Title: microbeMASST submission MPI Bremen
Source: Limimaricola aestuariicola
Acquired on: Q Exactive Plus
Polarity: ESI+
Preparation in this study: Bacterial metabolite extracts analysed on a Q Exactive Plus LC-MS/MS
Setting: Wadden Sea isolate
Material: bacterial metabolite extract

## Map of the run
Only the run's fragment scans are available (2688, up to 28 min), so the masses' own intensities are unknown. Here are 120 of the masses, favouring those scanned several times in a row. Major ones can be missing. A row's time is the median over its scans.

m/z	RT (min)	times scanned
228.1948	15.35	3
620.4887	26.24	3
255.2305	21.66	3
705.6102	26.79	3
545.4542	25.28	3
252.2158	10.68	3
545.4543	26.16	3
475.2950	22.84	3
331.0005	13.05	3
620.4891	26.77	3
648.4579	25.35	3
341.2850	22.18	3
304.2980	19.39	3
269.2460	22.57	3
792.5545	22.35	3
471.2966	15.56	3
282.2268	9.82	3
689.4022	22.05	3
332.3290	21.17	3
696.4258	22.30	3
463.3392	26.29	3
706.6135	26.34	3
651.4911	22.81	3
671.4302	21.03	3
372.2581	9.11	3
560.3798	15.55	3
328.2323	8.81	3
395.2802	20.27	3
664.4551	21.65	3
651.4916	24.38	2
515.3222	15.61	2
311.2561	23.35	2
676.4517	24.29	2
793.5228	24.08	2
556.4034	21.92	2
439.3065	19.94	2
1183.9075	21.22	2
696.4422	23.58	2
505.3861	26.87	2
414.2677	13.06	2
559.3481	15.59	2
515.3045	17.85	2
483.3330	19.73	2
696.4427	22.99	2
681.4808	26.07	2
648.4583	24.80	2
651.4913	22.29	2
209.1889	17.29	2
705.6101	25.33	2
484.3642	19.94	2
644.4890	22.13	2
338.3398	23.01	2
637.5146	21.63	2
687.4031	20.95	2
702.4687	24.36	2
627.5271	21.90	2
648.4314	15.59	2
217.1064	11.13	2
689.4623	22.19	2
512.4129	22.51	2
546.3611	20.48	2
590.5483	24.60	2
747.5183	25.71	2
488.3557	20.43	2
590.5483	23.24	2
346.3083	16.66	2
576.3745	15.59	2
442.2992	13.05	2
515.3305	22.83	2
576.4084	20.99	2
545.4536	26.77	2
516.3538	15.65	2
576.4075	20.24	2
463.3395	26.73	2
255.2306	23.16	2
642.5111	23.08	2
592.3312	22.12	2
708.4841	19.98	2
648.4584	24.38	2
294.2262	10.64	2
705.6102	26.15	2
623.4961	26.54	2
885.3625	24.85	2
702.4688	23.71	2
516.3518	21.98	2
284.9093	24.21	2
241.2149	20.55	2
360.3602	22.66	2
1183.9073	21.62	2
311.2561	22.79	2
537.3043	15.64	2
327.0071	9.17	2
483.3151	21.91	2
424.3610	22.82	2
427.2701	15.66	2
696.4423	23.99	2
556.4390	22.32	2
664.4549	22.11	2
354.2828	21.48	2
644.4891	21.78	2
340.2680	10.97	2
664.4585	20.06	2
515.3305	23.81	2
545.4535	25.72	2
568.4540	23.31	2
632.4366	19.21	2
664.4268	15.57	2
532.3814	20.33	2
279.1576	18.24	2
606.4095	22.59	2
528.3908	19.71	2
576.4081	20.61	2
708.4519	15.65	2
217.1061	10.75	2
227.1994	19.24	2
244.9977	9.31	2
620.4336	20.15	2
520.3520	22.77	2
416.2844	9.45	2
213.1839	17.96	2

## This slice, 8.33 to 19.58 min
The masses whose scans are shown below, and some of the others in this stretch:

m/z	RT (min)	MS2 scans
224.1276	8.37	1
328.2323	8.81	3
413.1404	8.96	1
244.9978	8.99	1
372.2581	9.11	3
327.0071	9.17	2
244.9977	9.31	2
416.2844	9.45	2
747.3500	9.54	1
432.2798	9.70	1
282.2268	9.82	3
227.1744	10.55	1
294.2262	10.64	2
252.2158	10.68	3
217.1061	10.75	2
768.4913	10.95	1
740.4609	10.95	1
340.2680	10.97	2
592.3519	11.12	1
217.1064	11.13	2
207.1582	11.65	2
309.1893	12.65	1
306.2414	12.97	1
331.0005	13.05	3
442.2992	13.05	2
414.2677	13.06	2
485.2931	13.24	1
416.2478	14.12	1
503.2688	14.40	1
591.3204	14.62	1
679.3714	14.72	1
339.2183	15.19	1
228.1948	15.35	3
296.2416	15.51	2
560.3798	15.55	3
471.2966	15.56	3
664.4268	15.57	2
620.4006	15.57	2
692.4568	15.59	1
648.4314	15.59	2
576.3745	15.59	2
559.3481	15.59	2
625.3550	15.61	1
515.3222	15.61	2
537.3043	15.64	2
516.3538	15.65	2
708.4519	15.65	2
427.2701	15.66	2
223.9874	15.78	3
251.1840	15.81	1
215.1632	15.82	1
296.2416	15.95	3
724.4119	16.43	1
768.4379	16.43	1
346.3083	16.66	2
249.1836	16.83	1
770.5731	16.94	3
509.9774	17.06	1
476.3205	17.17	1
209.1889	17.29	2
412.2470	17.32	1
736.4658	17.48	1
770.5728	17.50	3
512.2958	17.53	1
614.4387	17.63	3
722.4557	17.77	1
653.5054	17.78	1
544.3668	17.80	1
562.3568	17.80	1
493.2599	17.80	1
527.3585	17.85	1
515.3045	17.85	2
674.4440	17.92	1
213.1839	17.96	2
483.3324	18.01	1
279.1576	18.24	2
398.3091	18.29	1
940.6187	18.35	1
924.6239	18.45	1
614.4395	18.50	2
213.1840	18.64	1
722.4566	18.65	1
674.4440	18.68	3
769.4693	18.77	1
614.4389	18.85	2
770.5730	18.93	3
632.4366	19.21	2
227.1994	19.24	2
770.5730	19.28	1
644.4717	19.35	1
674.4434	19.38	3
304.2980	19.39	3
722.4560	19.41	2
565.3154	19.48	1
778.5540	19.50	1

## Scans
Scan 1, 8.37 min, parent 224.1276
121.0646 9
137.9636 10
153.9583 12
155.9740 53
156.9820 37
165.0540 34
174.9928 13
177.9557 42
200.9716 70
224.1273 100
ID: Mass differences fit C3H9N to 165.0540. Tentative composition C12H18NO3+. This scan alone may not settle the call. Some main peaks are unassigned, so the spectrum may be mixed.

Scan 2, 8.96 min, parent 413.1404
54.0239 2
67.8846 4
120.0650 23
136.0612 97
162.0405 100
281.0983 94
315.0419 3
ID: [M+H]+ of C15H20N6O8, probably N6-Threonylcarbamoyladenosine, CC(O)C(NC(=O)Nc1ncnc2c1ncn2C1OC(CO)C(O)C1O)C(=O)O. Class: Purine nucleosides.
Ranked candidates for C15H20N6O8 [M+H]+:
- N6-Threonylcarbamoyladenosine, CC(O)C(NC(=O)Nc1ncnc2c1ncn2C1OC(CO)C(O)C1O)C(=O)O, p=0.76
- other, p=0.24

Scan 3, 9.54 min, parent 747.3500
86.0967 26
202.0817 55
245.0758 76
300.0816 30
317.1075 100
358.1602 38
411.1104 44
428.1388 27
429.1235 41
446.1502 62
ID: Low-mass fragments fit 86.0967 C5H12N+. Commonly read as 86.0967 (leucine or isoleucine immonium), though other structures fit.

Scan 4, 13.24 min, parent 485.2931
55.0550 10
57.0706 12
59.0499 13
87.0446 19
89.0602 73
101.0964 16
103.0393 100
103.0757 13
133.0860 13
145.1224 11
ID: [M+H]+ of C22H44O11, probably CCCCOCCOCCOCCOCCOCCOCCOCCOCCOCC(=O)O. Class: Carboxylic acids and derivatives.
Ranked candidates for C22H44O11 [M+H]+:
- CCCCOCCOCCOCCOCCOCCOCCOCCOCCOCC(=O)O, p=0.74
- other, p=0.26

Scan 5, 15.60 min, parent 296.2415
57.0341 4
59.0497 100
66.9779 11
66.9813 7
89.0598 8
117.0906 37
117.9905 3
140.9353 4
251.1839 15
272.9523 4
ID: Mass differences fit C2H7N to 251.1839. Tentative composition C14H34NO5+.
Ranked candidates for C14H30O5 [M+NH4]+:
- CCOCC(C)OCC(C)OCC(C)OCC(C)O, p=0.27
- 2-[2-[2-(2-ethoxypropoxy)propoxy]propoxy]propan-1-ol, CCOC(C)COC(C)COC(C)COC(C)CO, p=0.08
- CCOCCCOCCCOCCCOCCCO (in silico), p=0.03
- other, p=0.62

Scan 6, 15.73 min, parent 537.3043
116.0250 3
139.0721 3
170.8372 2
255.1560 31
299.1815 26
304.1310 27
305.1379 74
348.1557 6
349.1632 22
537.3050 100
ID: Tentative composition C24H50NaO9S+. Another ion of the same compound would help confirm this.

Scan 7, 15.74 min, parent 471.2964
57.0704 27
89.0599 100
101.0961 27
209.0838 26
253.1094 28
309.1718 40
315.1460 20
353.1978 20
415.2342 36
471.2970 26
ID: Low-mass fragments fit 101.0961 C6H13O+, 89.0599 C4H9O2+, 57.0704 C4H9+. Commonly read as 89.0599 (polyethylene glycol unit), though other structures fit.

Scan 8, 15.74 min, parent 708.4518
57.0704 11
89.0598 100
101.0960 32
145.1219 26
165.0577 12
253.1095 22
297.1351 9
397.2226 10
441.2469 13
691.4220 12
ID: Tentative composition C32H70NO13S+. This scan alone may not settle the call.

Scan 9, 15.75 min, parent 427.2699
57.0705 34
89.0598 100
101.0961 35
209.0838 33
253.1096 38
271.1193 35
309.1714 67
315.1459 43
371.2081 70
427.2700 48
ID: Mass differences fit C4H8 to 371.2081. Ion C20H43O7S+, likely [M+H]+ of C20H42O7S; structure open. Class: Organooxygen compounds.
Ranked candidates for C20H42O7S [M+H]+:
- CCCCOCCOCCOCCS(=O)CCOCCOCCOCCCC (in silico), p=0.11
- other, p=0.89

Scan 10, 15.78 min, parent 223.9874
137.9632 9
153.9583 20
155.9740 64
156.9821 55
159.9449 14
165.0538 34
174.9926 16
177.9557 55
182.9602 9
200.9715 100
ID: Reads as inorganic or metal-containing ion.

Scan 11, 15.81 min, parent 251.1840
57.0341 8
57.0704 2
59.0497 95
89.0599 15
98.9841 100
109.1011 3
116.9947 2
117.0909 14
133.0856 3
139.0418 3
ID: The ion is C12H27O5+. Class: Organooxygen compounds.

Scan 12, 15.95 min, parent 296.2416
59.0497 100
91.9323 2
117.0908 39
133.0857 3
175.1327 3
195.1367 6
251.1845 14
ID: Mass differences fit C2H7N to 251.1845. Ion C14H34NO5+, likely [M+NH4]+ of C14H30O5; structure open.
Ranked candidates for C14H30O5 [M+NH4]+:
- CCOCC(C)OCC(C)OCC(C)OCC(C)O, p=0.27
- 2-[2-[2-(2-ethoxypropoxy)propoxy]propoxy]propan-1-ol, CCOC(C)COC(C)COC(C)COC(C)CO, p=0.08
- CCOCCCOCCCOCCCOCCCO (in silico), p=0.03
- other, p=0.62

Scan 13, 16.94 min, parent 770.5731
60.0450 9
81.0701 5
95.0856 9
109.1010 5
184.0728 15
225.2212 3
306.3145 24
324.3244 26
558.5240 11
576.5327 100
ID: Low-mass fragments fit 95.0856 C7H11+, 60.0450 C2H6NO+.

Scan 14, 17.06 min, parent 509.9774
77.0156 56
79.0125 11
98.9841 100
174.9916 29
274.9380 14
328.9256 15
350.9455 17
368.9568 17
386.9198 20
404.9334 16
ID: Reads as inorganic or metal-containing ion.

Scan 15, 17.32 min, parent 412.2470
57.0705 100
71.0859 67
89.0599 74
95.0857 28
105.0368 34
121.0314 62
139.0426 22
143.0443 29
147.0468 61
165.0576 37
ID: Low-mass fragments fit 143.0443 C5H7N2O3+, 95.0857 C7H11+, 89.0599 C4H9O2+, 71.0859 C5H11+, 57.0705 C4H9+. Commonly read as 89.0599 (polyethylene glycol unit), though other structures fit.

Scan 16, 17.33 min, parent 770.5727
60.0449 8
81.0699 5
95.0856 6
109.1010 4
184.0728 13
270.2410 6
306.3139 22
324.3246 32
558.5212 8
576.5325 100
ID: Low-mass fragments fit 95.0856 C7H11+, 60.0449 C2H6NO+.

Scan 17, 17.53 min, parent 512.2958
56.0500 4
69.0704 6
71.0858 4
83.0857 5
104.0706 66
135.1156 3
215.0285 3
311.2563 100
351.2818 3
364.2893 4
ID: Low-mass fragments fit 104.0706 C4H10NO2+, 69.0704 C5H9+.

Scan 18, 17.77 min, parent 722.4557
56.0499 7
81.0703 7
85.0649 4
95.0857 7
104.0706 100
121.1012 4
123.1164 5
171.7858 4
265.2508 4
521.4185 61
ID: Low-mass fragments fit 104.0706 C4H10NO2+, 95.0857 C7H11+, 81.0703 C6H9+, 56.0499 C3H6N+.

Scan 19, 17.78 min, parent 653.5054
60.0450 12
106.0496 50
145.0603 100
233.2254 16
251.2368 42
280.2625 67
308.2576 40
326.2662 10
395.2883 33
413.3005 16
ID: [M+H]+ of C37H68N2O7; a weak lead is CCCCCC=CCCCCCCCC(=O)OC(CCCCCCCC)CCCCCCCC(=O)NCC(=O)NC(CO)C(=O)O or something close to it. Class: Carboxylic acids and derivatives.

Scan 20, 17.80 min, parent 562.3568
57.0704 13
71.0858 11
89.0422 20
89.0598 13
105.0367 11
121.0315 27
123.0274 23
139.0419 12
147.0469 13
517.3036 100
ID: Low-mass fragments fit 89.0598 C4H9O2+, 71.0858 C5H11+, 57.0704 C4H9+.

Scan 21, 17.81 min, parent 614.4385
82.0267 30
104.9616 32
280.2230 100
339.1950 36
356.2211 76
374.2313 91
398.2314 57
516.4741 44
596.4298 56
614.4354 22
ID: Mass differences fit H2O to 596.4298. Tentative composition C32H65NNaO6S+.
Ranked candidates for C32H65NO6S [M+Na]+:
- CC(C)CCCCCCCCCCCC(O)C(CS(=O)(=O)O)NC(=O)C(O)CCCCCCCCCCC(C)C, p=0.19
- other, p=0.81

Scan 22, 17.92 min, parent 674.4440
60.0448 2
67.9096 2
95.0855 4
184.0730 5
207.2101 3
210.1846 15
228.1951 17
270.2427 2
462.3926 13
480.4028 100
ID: Candidate ion formulas, none certain: C35H64NO11+ 0.70.

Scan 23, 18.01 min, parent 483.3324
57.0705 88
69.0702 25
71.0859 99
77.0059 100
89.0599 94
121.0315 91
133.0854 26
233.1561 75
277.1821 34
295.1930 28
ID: Tentative composition C24H51O7S+.

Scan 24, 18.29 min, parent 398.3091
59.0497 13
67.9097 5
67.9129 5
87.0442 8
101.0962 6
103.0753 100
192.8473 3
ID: Low-mass fragments fit 103.0753 C5H11O2+, 101.0962 C6H13O+, 87.0442 C4H7O2+, 59.0497 C3H7O+.

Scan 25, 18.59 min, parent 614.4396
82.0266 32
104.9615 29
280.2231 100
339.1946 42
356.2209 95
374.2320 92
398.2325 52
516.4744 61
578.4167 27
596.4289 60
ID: Tentative composition C32H65NNaO6S+.
Ranked candidates for C32H65NO6S [M+Na]+:
- CC(C)CCCCCCCCCCCC(O)C(CS(=O)(=O)O)NC(=O)C(O)CCCCCCCCCCC(C)C, p=0.19
- other, p=0.81

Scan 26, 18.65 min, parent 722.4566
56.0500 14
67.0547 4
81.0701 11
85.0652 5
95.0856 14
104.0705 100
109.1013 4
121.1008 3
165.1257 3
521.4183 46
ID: Low-mass fragments fit 104.0705 C4H10NO2+, 95.0856 C7H11+, 81.0701 C6H9+, 56.0500 C3H6N+.

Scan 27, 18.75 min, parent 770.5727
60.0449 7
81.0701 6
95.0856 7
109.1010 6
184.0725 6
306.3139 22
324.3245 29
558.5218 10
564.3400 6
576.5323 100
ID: Low-mass fragments fit 109.1010 C8H13+, 95.0856 C7H11+, 81.0701 C6H9+, 60.0449 C2H6NO+.

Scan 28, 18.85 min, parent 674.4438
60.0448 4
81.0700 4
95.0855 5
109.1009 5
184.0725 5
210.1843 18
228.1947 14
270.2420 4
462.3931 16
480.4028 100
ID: Low-mass fragments fit 109.1009 C8H13+, 95.0855 C7H11+. Candidate ion formulas, none certain: C35H64NO11+ 0.73. Top candidate: [M+NH4]+ of C35H60O11.

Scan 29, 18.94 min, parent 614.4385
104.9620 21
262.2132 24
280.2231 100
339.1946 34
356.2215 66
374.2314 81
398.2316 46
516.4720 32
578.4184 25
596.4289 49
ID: Mass differences fit H2O to 596.4289, 2 H2O to 578.4184. Tentative composition C32H65NNaO6S+.
Ranked candidates for C32H65NO6S [M+Na]+:
- CC(C)CCCCCCCCCCCC(O)C(CS(=O)(=O)O)NC(=O)C(O)CCCCCCCCCCC(C)C, p=0.19
- other, p=0.81

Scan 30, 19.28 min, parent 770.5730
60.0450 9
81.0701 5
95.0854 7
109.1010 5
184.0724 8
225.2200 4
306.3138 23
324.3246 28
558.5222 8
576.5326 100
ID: Low-mass fragments fit 95.0854 C7H11+, 60.0450 C2H6NO+.

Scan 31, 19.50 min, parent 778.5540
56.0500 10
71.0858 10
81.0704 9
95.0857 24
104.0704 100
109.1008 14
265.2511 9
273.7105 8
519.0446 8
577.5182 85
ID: Tentative composition C41H81NO10P+.
Ranked candidates for C41H80NO10P [M+H]+:
- CCCCCCCCC=CCCCCCCCC(=O)OC(COC(=O)CCCCCCCCCCCCCCC)COP(=O)(O)OCC(N)(CO)CO, p=0.18
- CCCCCCCCC=CCCCCCCCC(=O)OCC(COP(=O)(O)OCC(N)(CO)CO)OC(=O)CCCCCCCCCCCCCCC, p=0.07
- other, p=0.75

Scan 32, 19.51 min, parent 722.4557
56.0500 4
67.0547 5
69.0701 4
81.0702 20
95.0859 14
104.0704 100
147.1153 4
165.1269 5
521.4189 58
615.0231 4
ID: Low-mass fragments fit 165.1269 C11H17O+, 104.0704 C4H10NO2+, 95.0859 C7H11+, 81.0702 C6H9+.

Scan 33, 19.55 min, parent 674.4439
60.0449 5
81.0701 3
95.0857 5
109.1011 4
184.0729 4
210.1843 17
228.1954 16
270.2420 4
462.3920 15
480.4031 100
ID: Low-mass fragments fit 95.0857 C7H11+. Candidate ion formulas, none certain: C35H64NO11+ 0.76. Top candidate: [M+NH4]+ of C35H60O11.

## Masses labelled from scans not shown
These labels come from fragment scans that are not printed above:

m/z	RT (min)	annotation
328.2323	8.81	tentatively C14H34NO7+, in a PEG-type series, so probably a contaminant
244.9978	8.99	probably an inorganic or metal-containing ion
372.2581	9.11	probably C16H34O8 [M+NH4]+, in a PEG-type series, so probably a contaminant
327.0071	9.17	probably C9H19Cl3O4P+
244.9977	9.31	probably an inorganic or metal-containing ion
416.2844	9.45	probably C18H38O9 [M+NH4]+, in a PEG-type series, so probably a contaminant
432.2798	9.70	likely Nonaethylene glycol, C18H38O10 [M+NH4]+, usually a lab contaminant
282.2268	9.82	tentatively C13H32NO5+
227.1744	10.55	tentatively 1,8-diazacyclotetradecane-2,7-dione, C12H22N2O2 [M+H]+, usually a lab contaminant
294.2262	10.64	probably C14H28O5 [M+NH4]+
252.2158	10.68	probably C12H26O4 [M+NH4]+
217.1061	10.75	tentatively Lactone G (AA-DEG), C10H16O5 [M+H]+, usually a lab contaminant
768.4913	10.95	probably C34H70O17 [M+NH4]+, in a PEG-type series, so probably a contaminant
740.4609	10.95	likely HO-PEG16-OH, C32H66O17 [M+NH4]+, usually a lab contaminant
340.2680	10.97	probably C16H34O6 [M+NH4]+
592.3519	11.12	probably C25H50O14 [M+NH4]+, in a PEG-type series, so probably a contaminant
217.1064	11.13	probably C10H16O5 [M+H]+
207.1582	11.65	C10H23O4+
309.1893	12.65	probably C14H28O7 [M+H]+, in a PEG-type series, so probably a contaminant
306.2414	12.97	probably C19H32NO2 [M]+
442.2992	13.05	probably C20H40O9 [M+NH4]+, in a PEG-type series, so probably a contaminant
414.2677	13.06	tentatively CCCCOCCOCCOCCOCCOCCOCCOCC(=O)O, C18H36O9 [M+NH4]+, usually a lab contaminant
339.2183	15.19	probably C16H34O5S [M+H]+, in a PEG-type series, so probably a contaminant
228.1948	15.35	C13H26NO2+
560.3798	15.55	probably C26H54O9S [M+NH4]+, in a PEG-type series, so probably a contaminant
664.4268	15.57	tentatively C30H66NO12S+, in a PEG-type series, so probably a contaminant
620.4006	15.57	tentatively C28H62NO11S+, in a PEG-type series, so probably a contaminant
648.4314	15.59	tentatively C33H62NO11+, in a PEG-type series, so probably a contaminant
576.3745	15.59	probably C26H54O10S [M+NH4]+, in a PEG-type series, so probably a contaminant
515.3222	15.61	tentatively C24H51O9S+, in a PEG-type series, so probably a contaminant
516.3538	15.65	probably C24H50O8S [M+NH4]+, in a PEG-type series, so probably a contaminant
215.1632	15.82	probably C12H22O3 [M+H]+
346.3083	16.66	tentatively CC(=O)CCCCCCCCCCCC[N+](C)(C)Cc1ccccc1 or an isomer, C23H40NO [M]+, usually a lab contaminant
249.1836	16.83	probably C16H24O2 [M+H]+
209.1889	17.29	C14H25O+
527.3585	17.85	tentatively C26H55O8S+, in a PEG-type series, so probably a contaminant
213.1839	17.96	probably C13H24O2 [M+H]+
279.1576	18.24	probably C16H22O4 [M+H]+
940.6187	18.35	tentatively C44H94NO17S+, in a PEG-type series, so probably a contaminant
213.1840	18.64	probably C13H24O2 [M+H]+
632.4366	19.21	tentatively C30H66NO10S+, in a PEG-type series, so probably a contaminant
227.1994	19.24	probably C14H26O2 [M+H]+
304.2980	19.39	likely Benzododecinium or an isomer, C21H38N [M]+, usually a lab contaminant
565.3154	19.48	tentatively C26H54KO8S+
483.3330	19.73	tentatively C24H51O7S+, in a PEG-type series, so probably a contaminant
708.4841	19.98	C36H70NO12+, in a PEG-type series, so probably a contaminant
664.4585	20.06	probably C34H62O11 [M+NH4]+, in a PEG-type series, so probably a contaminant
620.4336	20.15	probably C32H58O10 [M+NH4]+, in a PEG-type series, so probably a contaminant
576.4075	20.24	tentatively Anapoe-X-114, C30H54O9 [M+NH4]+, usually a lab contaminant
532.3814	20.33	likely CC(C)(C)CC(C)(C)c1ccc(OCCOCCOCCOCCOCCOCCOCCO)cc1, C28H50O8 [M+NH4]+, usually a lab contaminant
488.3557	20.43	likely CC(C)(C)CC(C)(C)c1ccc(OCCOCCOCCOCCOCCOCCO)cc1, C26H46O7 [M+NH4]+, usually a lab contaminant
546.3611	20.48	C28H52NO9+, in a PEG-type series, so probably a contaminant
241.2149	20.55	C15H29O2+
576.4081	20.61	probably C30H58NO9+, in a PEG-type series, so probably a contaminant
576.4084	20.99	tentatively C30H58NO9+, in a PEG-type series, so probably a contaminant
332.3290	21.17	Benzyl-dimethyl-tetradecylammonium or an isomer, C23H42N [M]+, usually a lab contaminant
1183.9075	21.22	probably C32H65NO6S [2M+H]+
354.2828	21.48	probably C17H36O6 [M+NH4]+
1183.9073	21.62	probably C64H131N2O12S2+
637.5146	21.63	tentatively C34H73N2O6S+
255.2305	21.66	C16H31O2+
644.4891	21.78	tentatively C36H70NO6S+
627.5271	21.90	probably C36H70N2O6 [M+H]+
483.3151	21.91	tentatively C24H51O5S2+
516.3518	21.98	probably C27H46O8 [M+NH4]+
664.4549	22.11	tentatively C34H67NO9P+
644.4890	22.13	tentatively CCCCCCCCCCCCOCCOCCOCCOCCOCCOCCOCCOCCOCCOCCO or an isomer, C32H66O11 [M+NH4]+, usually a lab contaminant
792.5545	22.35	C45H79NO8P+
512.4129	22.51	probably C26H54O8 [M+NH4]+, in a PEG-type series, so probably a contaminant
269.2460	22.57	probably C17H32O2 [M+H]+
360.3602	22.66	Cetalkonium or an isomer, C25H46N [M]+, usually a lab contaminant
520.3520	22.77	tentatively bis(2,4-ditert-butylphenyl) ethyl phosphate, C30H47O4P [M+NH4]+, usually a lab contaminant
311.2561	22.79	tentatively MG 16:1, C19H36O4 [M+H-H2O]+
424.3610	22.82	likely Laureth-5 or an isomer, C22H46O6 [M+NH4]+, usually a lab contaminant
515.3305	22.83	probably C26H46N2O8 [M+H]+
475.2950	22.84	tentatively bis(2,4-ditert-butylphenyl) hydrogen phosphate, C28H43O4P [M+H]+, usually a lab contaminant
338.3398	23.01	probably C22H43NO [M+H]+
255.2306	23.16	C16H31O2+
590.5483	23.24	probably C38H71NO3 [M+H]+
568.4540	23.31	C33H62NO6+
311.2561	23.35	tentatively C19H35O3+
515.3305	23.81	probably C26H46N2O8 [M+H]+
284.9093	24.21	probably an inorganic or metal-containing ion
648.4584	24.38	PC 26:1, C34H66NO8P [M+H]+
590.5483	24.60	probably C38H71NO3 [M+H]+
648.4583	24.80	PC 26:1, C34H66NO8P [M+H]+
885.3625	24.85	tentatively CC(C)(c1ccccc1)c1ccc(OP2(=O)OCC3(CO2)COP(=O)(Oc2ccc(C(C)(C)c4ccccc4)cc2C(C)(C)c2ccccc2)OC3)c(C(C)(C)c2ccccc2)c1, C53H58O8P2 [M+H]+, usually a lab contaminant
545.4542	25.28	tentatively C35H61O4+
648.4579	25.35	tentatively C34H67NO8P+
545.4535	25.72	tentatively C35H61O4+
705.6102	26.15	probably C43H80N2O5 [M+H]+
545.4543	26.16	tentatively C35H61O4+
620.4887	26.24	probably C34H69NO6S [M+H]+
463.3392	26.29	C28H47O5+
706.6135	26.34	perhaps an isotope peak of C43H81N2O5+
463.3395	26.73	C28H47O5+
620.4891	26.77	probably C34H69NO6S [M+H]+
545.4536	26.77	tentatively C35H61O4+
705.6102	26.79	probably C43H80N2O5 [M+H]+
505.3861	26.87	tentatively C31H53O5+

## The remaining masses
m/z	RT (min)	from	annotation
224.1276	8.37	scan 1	tentatively C12H18NO3+ (the spectrum may be mixed)
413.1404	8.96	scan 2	likely N6-Threonylcarbamoyladenosine, C15H20N6O8 [M+H]+
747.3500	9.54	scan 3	not assigned
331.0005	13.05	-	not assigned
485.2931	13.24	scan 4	likely CCCCOCCOCCOCCOCCOCCOCCOCCOCCOCC(=O)O, C22H44O11 [M+H]+, usually a lab contaminant
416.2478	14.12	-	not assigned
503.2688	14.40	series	probably a PEG-type polymer or detergent, in a series 44.026 Da apart in neutral mass
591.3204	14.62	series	probably a PEG-type polymer or detergent, in a series 44.026 Da apart in neutral mass
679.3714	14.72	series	probably a PEG-type polymer or detergent, in a series 44.026 Da apart in neutral mass
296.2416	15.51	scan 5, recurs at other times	tentatively C14H34NO5+ (perhaps background, or a peak's tail)
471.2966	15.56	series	probably a PEG-type polymer or detergent, in a series 44.026 Da apart in neutral mass
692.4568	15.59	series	probably a PEG-type polymer or detergent, in a series 44.026 Da apart in neutral mass
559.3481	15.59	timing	probably [M+H]+ of the molecule that gives 576.3745 (C26H54O10S), in a PEG-type series, so probably a contaminant
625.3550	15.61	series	probably a PEG-type polymer or detergent, in a series 44.026 Da apart in neutral mass
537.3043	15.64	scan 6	tentatively C24H50NaO9S+, in a PEG-type series, so probably a contaminant
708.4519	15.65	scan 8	tentatively C32H70NO13S+, in a PEG-type series, so probably a contaminant
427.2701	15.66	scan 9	probably C20H42O7S [M+H]+, in a PEG-type series, so probably a contaminant
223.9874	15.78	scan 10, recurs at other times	probably an inorganic or metal-containing ion (perhaps background, or a peak's tail)
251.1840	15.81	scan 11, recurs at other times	C12H27O5+ (perhaps background, or a peak's tail)
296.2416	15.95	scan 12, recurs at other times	probably C14H30O5 [M+NH4]+ (perhaps background, or a peak's tail)
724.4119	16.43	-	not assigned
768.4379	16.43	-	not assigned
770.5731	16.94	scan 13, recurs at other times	not assigned (perhaps background, or a peak's tail)
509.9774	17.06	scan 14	probably an inorganic or metal-containing ion
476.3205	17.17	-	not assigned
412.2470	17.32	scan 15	not assigned
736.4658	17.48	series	probably a PEG-type polymer or detergent, in a series 44.026 Da apart in neutral mass
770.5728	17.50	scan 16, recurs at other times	not assigned (perhaps background, or a peak's tail)
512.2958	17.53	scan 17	not assigned
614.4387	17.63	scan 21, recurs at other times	tentatively C32H65NNaO6S+ (perhaps background, or a peak's tail)
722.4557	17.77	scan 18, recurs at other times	not assigned (perhaps background, or a peak's tail)
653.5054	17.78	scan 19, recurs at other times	tentatively CCCCCC=CCCCCCCCC(=O)OC(CCCCCCCC)CCCCCCCC(=O)NCC(=O)NC(CO)C(=O)O or an isomer, C37H68N2O7 [M+H]+ (perhaps background, or a peak's tail)
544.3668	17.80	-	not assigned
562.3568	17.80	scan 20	not assigned
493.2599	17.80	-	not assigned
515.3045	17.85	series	probably a PEG-type polymer or detergent, in a series 44.026 Da apart in neutral mass
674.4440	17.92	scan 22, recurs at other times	not assigned (perhaps background, or a peak's tail)
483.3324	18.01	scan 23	tentatively C24H51O7S+, in a PEG-type series, so probably a contaminant
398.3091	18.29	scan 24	not assigned
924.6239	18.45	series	probably a PEG-type polymer or detergent, in a series 44.026 Da apart in neutral mass
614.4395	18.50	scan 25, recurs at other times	tentatively C32H65NNaO6S+ (perhaps background, or a peak's tail)
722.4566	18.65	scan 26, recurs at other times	not assigned (perhaps background, or a peak's tail)
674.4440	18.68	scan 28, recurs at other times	not assigned (perhaps background, or a peak's tail)
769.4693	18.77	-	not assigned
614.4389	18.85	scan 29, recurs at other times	tentatively C32H65NNaO6S+ (perhaps background, or a peak's tail)
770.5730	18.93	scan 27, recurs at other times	not assigned (perhaps background, or a peak's tail)
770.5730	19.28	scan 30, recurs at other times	not assigned (perhaps background, or a peak's tail)
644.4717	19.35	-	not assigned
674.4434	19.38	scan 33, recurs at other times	not assigned (perhaps background, or a peak's tail)
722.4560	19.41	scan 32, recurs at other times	not assigned (perhaps background, or a peak's tail)
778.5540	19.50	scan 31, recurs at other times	tentatively C41H81NO10P+ (perhaps background, or a peak's tail)
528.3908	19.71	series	probably a PEG-type polymer or detergent, in a series 44.026 Da apart in neutral mass
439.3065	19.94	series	probably a PEG-type polymer or detergent, in a series 44.026 Da apart in neutral mass
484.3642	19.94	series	probably a PEG-type polymer or detergent, in a series 44.026 Da apart in neutral mass
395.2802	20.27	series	probably a PEG-type polymer or detergent, in a series 44.026 Da apart in neutral mass
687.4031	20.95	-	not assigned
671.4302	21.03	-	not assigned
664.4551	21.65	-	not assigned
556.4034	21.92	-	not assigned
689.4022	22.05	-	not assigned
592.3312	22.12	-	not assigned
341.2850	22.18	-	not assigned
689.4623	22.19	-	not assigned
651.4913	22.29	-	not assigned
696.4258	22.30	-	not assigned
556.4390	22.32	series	probably a PEG-type polymer or detergent, in a series 44.026 Da apart in neutral mass
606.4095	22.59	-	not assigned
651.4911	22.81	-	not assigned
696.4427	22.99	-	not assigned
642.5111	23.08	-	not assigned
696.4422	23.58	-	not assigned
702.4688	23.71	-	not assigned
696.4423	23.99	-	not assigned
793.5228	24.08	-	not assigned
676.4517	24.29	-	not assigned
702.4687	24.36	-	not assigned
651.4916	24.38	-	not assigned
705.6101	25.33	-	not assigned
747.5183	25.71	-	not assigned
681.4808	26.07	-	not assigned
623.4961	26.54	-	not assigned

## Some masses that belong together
- At 15.59 min, 2 masses probably come from one molecule, C26H54O10S, in a PEG-type series, so probably a contaminant: 576.3745 [M+NH4]+ and 559.3481 [M+H]+.